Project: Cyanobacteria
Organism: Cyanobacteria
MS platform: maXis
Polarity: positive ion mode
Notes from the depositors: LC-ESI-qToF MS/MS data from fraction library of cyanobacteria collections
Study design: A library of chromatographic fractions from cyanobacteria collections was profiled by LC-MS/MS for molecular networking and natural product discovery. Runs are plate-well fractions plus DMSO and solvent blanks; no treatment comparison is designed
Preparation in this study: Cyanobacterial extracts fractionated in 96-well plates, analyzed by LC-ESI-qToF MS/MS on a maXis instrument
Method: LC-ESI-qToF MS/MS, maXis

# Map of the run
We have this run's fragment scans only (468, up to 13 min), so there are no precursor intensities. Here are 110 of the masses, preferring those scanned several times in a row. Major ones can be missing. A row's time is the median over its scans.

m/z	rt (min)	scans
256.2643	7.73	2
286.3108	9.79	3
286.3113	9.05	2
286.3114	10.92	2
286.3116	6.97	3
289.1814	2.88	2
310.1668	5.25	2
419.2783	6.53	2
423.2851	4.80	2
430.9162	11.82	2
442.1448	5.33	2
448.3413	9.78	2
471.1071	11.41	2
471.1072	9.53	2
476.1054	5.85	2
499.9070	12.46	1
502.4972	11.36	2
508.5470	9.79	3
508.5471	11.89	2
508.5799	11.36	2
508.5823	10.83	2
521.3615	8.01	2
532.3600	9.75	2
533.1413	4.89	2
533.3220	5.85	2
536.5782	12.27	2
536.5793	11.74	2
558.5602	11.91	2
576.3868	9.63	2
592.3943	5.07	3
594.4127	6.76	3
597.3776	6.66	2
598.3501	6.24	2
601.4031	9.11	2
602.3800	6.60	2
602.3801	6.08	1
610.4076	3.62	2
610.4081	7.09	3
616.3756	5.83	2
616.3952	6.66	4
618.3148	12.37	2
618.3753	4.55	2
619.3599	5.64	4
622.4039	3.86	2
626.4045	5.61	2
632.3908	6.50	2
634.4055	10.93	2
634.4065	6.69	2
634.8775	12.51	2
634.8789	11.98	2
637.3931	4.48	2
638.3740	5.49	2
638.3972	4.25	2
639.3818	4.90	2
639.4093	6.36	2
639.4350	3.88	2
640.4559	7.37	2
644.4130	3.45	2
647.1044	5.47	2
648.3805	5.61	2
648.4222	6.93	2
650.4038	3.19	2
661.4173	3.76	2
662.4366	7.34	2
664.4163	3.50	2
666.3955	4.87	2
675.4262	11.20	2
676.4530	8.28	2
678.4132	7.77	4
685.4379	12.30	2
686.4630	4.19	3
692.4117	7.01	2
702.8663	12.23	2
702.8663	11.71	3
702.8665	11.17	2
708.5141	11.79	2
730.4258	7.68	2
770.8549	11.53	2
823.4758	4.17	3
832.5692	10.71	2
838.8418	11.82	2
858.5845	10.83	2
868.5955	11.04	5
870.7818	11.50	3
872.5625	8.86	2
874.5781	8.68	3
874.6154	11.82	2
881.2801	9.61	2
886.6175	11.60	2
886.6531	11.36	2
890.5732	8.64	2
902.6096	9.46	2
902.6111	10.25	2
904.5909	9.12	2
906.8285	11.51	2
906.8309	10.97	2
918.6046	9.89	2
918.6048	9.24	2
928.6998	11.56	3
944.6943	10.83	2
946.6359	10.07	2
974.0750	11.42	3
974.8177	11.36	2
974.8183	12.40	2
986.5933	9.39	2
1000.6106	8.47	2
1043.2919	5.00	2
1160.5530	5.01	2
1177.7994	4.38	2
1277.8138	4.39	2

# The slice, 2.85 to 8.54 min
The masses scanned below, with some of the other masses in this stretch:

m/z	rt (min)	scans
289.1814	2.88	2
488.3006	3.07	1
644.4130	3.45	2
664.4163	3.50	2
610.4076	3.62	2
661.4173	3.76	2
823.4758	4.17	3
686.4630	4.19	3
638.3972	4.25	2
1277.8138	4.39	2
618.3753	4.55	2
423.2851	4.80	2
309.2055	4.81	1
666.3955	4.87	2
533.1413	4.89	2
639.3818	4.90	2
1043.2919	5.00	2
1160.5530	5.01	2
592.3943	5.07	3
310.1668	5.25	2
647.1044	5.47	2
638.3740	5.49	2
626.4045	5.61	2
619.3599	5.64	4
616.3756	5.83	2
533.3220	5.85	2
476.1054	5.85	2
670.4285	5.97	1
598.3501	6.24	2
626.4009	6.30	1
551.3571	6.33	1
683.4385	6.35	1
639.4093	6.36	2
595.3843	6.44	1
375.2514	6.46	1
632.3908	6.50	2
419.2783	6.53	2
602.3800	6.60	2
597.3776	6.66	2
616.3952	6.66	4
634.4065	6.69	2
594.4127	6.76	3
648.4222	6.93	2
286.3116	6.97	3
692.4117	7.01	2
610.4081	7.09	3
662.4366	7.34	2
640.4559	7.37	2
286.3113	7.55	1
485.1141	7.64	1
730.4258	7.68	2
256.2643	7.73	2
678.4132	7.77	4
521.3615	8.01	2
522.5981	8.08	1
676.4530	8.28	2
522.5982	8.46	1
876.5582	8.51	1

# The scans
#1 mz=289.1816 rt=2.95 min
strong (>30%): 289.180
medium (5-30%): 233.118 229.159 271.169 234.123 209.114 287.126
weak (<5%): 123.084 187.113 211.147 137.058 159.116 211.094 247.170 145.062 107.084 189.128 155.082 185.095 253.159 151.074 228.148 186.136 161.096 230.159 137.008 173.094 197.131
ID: Best ion formula, uncertain: C18H25O3+.
Assigned peaks:
289.180 precursor
271.169 C18H23O2+ (H2O lost)
253.159 C18H21O+ (2 H2O lost)
247.170 C16H23O2+ (C2H2O lost)
233.118 C14H17O3+ (C4H8 lost)
229.159 C16H21O+ (C2H4O2 lost)
211.147 C16H19+ (C2H6O3 lost)
197.131 C15H17+ (C3H8O3 lost)
189.128 C13H17O+ (C5H8O2 lost)
187.113 C13H15O+ (C5H10O2 lost)
185.095 C13H13O+ (C5H12O2 lost)
161.096 C11H13O+ (C7H12O2 lost)
159.116 C12H15+ (C6H10O3 lost)
151.074 C9H11O2+ (C9H14O lost)
107.084 C8H11+ (C10H14O3 lost)

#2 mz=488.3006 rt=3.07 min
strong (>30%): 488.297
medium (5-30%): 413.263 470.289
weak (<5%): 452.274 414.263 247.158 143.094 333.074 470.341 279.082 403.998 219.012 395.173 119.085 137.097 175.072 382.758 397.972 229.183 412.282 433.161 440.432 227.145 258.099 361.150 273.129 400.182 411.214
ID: Tentatively glycocholic acid, CC(CCC(=O)NCC(=O)O)C1CCC2C3C(O)CC4CC(O)CCC4(C)C3CC(O)C12C or a related isomer (C26H43NO6, [M+Na]+).
Chance of each structure for C26H43NO6 [M+Na]+:
glycocholic acid, CC(CCC(=O)NCC(=O)O)C1CCC2C3C(O)CC4CC(O)CCC4(C)C3CC(O)C12C (6%)
CC(CCC(=O)O)C1CCC2C3C(O)CC4CC(OC(=O)CN)CCC4(C)C3CC(O)C12C (4%)
something else (90%)
Assigned peaks:
488.297 precursor
470.289 C26H41NNaO5+ (H2O lost)
413.263 C24H38NaO4+ (C2H5NO2 lost)
279.082 C12H16NaO6+
273.129 C11H22NaO6+
258.099 C11H16NO6+
227.145 C16H19O+
175.072 C9H12NaO2+
137.097 C9H13O+
119.085 C9H11+

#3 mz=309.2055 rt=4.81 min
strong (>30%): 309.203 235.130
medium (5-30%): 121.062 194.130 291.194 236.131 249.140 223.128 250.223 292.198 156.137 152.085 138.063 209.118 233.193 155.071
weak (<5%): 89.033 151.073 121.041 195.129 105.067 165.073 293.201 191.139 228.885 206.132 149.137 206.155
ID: Ion C16H30NaO4+, likely [M+Na]+ of C16H30O4; structure open. A better scan would help confirm this.
Assigned peaks:
309.203 precursor
291.194 C16H28NaO3+ (H2O lost)
235.130 C12H20NaO3+ (C4H10O lost)
223.128 C11H20NaO3+ (C5H10O lost)
191.139 C11H20NaO+ (C5H10O3 lost)
155.071 C8H11O3+
151.073 C7H12NaO2+ (C9H18O2 lost)
121.062 C6H10NaO+ (C10H20O3 lost)

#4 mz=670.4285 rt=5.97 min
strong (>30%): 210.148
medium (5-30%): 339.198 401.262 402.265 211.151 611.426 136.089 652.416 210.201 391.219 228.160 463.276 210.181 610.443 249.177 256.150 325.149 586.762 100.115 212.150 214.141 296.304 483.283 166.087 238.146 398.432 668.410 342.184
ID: Best ion formula, uncertain: C34H60N3O10+.
Chance of each structure for C34H59N3O10 [M+H]+:
CCC(C)C1C(=O)OC(C(C)C)C(=O)N(C)C(C(C)CC)C(=O)OC(C(C)C)C(=O)N(C)C(C(C)O)C(=O)OC(C(C)C)C(=O)N1C (14%)
CC(=O)NC1C(OCCCCCC(=O)NCCCCCC(=O)N2CC(O)CC2COC2CCC(C3CCC3)C2)OC(CO)C(O)C1O (3%)
something else (83%)
Assigned peaks:
652.416 C34H58N3O9+ (H2O lost)
611.426 C33H59N2O8+ (CHNO2 lost)
463.276 C25H39N2O6+
402.265 C24H36NO4+
401.262 C20H37N2O6+
398.432 C26H56NO+
325.149 C13H25O9+
296.304 C18H38N3+
256.150 C8H22N3O6+
238.146 C13H20NO3+
228.160 C12H22NO3+
214.141 C11H20NO3+
166.087 C9H12NO2+

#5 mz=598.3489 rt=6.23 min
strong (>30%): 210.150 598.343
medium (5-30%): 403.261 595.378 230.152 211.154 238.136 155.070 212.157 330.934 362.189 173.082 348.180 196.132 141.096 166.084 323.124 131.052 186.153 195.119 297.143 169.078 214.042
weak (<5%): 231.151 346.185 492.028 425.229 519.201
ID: Best ion formula, uncertain: C33H48N3O7+. A better scan would help confirm this.
Chance of each structure for C33H47N3O7 [M+H]+:
Yanucamide A, C#CCCCC1OC(=O)CCNC(=O)C(Cc2ccccc2)N(C)C(=O)C(C(C)C)OC(=O)C(C(C)C)NC(=O)C1(C)C (31%)
something else (69%)
Assigned peaks:
598.343 precursor
346.185 C16H28NO7+
297.143 C14H21N2O5+
238.136 C15H16N3+
231.151 C14H19N2O+
196.132 C11H18NO2+
195.119 C15H15+
173.082 C8H13O4+
166.084 C9H12NO2+
155.070 C8H11O3+

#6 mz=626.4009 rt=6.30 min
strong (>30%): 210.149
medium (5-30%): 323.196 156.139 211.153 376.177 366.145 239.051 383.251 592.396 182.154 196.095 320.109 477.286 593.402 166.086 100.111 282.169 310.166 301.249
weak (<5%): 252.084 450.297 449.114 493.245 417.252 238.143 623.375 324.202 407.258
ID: Best ion formula, uncertain: C32H56N3O9+.
Chance of each structure for C32H55N3O9 [M+H]+:
CCC(C)C1C(=O)OC(C(C)C)C(=O)N(C)C(C(C)CC)C(=O)OC(C(C)C)C(=O)N(C)CC(=O)OC(C(C)C)C(=O)N1C (20%)
Enniatin J2, CCC(C)C1C(=O)OC(C(C)C)C(=O)N(C)C(C)C(=O)OC(C(C)C)C(=O)N(C)C(C(C)C)C(=O)OC(C(C)C)C(=O)N1C (13%)
Enniatin J3, CCC(C)C1C(=O)OC(C(C)C)C(=O)N(C)C(C(C)C)C(=O)OC(C(C)C)C(=O)N(C)C(C)C(=O)OC(C(C)C)C(=O)N1C (13%)
CCC(C)C1C(=O)OC(C(C)C)C(=O)N(C)C(C(C)CC)C(=O)OC(C)C(=O)N(C)C(C(C)CC)C(=O)OC(C)C(=O)N1C (6%)
something else (48%)
Assigned peaks:
383.251 C20H35N2O5+
323.196 C17H27N2O4+
310.166 C16H24NO5+
301.249 C16H33N2O3+
282.169 C15H24NO4+
238.143 C13H20NO3+
196.095 C10H14NO3+
182.154 C11H20NO+
166.086 C9H12NO2+
156.139 C9H18NO+
100.111 C6H14N+

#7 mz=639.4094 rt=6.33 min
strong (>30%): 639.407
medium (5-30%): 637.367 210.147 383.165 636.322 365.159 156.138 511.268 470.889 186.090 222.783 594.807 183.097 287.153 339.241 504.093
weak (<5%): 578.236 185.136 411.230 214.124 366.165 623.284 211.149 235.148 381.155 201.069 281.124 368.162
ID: Best ion formula, uncertain: C33H60NaO10+. Another ion of the same compound would help confirm this.

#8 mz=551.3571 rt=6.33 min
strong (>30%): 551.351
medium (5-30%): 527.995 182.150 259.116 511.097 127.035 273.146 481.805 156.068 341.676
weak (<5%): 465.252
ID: Best ion formula, uncertain: C29H52NaO8+. Another ion of the same compound would help confirm this.

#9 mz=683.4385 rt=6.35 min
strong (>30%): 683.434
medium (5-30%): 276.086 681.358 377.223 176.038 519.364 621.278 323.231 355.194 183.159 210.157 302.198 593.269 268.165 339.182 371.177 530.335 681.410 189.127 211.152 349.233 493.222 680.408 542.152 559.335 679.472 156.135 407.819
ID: Best ion formula, uncertain: C35H64NaO11+. Another ion of the same compound would help confirm this.

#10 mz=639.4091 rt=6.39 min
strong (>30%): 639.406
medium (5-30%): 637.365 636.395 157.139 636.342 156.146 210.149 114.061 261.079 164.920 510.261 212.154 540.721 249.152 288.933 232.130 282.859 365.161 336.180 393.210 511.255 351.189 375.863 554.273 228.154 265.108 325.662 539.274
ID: Best ion formula, uncertain: C33H60NaO10+. Another ion of the same compound would help confirm this.

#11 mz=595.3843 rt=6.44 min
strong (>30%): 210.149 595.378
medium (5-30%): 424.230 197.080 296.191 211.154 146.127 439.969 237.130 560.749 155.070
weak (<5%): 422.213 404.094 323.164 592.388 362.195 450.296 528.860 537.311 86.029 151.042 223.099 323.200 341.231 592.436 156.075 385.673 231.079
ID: Best ion formula, uncertain: C31H56NaO9+. Another ion of the same compound would help confirm this. Some main peaks are unassigned, so the spectrum may be mixed.

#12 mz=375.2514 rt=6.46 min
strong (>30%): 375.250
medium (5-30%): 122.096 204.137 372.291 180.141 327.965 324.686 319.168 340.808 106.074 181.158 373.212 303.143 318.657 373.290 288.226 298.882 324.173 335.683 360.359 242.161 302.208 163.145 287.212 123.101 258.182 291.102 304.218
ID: Best ion formula, uncertain: C21H36NaO4+. Another ion of the same compound would help confirm this.

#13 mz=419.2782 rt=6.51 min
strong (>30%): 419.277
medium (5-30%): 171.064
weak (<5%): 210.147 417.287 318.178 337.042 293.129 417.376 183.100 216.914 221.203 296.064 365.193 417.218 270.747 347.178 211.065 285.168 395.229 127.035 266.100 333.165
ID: The ion is C23H40NaO5+. Another ion of the same compound would help confirm this.

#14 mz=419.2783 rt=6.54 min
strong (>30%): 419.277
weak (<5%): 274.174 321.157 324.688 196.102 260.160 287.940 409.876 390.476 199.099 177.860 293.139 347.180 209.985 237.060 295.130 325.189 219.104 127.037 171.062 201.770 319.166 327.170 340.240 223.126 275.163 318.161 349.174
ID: Best ion formula, uncertain: C23H40NaO5+. Another ion of the same compound would help confirm this.

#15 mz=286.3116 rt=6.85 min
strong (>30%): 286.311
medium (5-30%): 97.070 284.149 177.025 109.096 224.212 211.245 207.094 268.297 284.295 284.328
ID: Best ion formula, uncertain: C18H40NO+. A better scan would help confirm this.

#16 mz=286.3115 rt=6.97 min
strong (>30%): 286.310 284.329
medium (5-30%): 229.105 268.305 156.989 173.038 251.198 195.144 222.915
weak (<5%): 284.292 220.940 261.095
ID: The ion is C18H40NO+. A better scan would help confirm this.

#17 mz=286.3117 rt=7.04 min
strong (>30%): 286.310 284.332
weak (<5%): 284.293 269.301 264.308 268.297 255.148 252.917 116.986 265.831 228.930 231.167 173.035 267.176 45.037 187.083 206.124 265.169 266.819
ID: The ion is C18H40NO+. A better scan would help confirm this.

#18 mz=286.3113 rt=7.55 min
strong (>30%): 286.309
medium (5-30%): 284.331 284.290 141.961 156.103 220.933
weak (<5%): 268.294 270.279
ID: Best ion formula, uncertain: C18H40NO+. A better scan would help confirm this.

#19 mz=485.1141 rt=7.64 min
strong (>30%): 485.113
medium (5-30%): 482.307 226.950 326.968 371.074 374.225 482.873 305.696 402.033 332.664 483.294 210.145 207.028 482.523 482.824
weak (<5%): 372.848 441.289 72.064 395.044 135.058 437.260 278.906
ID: Best ion formula, uncertain: C23H21F3N2NaO3S+. Another ion of the same compound would help confirm this.

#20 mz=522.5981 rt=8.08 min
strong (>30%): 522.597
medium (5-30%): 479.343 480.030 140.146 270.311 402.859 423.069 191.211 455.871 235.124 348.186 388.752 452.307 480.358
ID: Best ion formula, uncertain: C36H76N+. A better scan would help confirm this.

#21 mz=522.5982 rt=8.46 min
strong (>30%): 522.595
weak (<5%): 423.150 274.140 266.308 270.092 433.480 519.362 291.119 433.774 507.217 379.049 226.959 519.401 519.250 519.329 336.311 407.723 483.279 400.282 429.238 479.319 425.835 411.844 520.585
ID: Best ion formula, uncertain: C36H76N+. A better scan would help confirm this.

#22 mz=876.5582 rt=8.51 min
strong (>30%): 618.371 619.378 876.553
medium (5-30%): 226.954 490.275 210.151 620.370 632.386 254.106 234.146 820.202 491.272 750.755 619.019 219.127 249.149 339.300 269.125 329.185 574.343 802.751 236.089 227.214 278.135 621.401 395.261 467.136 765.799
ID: Best ion formula, uncertain: C50H79NNaO10+. Another ion of the same compound would help confirm this.
Assigned peaks:
876.553 precursor
329.185 C22H26NaO+
249.149 C15H21O3+
236.089 C10H15NNaO4+

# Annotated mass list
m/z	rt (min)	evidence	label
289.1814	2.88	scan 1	tentatively C18H25O3+
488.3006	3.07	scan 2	tentatively glycocholic acid or an isomer, C26H43NO6 [M+Na]+
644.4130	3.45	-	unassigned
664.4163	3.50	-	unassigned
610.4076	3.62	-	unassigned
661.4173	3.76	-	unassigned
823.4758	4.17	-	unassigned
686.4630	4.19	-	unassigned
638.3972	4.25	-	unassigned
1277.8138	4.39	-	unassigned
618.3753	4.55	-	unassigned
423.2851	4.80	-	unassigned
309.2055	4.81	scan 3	probably C16H30O4 [M+Na]+
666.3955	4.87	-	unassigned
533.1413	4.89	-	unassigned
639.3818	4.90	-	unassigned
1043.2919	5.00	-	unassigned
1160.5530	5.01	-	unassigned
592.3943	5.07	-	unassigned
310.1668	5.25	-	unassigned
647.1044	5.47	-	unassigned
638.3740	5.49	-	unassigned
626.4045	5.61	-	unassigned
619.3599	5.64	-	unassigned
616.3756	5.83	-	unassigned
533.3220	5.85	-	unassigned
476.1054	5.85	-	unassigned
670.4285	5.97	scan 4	tentatively C34H60N3O10+
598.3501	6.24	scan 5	tentatively C33H48N3O7+
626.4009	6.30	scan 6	tentatively C32H56N3O9+
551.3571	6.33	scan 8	tentatively C29H52NaO8+, in a PEG-type series, so probably a contaminant
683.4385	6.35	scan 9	tentatively C35H64NaO11+, in a PEG-type series, so probably a contaminant
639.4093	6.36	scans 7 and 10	tentatively C33H60NaO10+, in a PEG-type series, so probably a contaminant
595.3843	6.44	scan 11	tentatively C31H56NaO9+ (the spectrum may be mixed), in a PEG-type series, so probably a contaminant
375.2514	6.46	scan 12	tentatively C21H36NaO4+
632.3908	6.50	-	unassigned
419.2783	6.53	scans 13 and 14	probably C23H40NaO5+
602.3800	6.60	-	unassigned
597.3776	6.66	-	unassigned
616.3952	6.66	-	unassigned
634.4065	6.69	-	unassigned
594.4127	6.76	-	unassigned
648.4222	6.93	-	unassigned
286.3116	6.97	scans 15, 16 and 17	tentatively C18H40NO+
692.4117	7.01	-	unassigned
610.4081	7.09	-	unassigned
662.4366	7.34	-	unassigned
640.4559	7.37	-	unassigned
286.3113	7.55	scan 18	tentatively C18H40NO+
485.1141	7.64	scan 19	tentatively C23H21F3N2NaO3S+
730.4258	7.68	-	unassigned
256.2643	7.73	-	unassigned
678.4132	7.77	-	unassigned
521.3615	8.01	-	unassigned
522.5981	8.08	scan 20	tentatively C36H76N+
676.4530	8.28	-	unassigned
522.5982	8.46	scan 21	tentatively C36H76N+
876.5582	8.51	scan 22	tentatively C50H79NNaO10+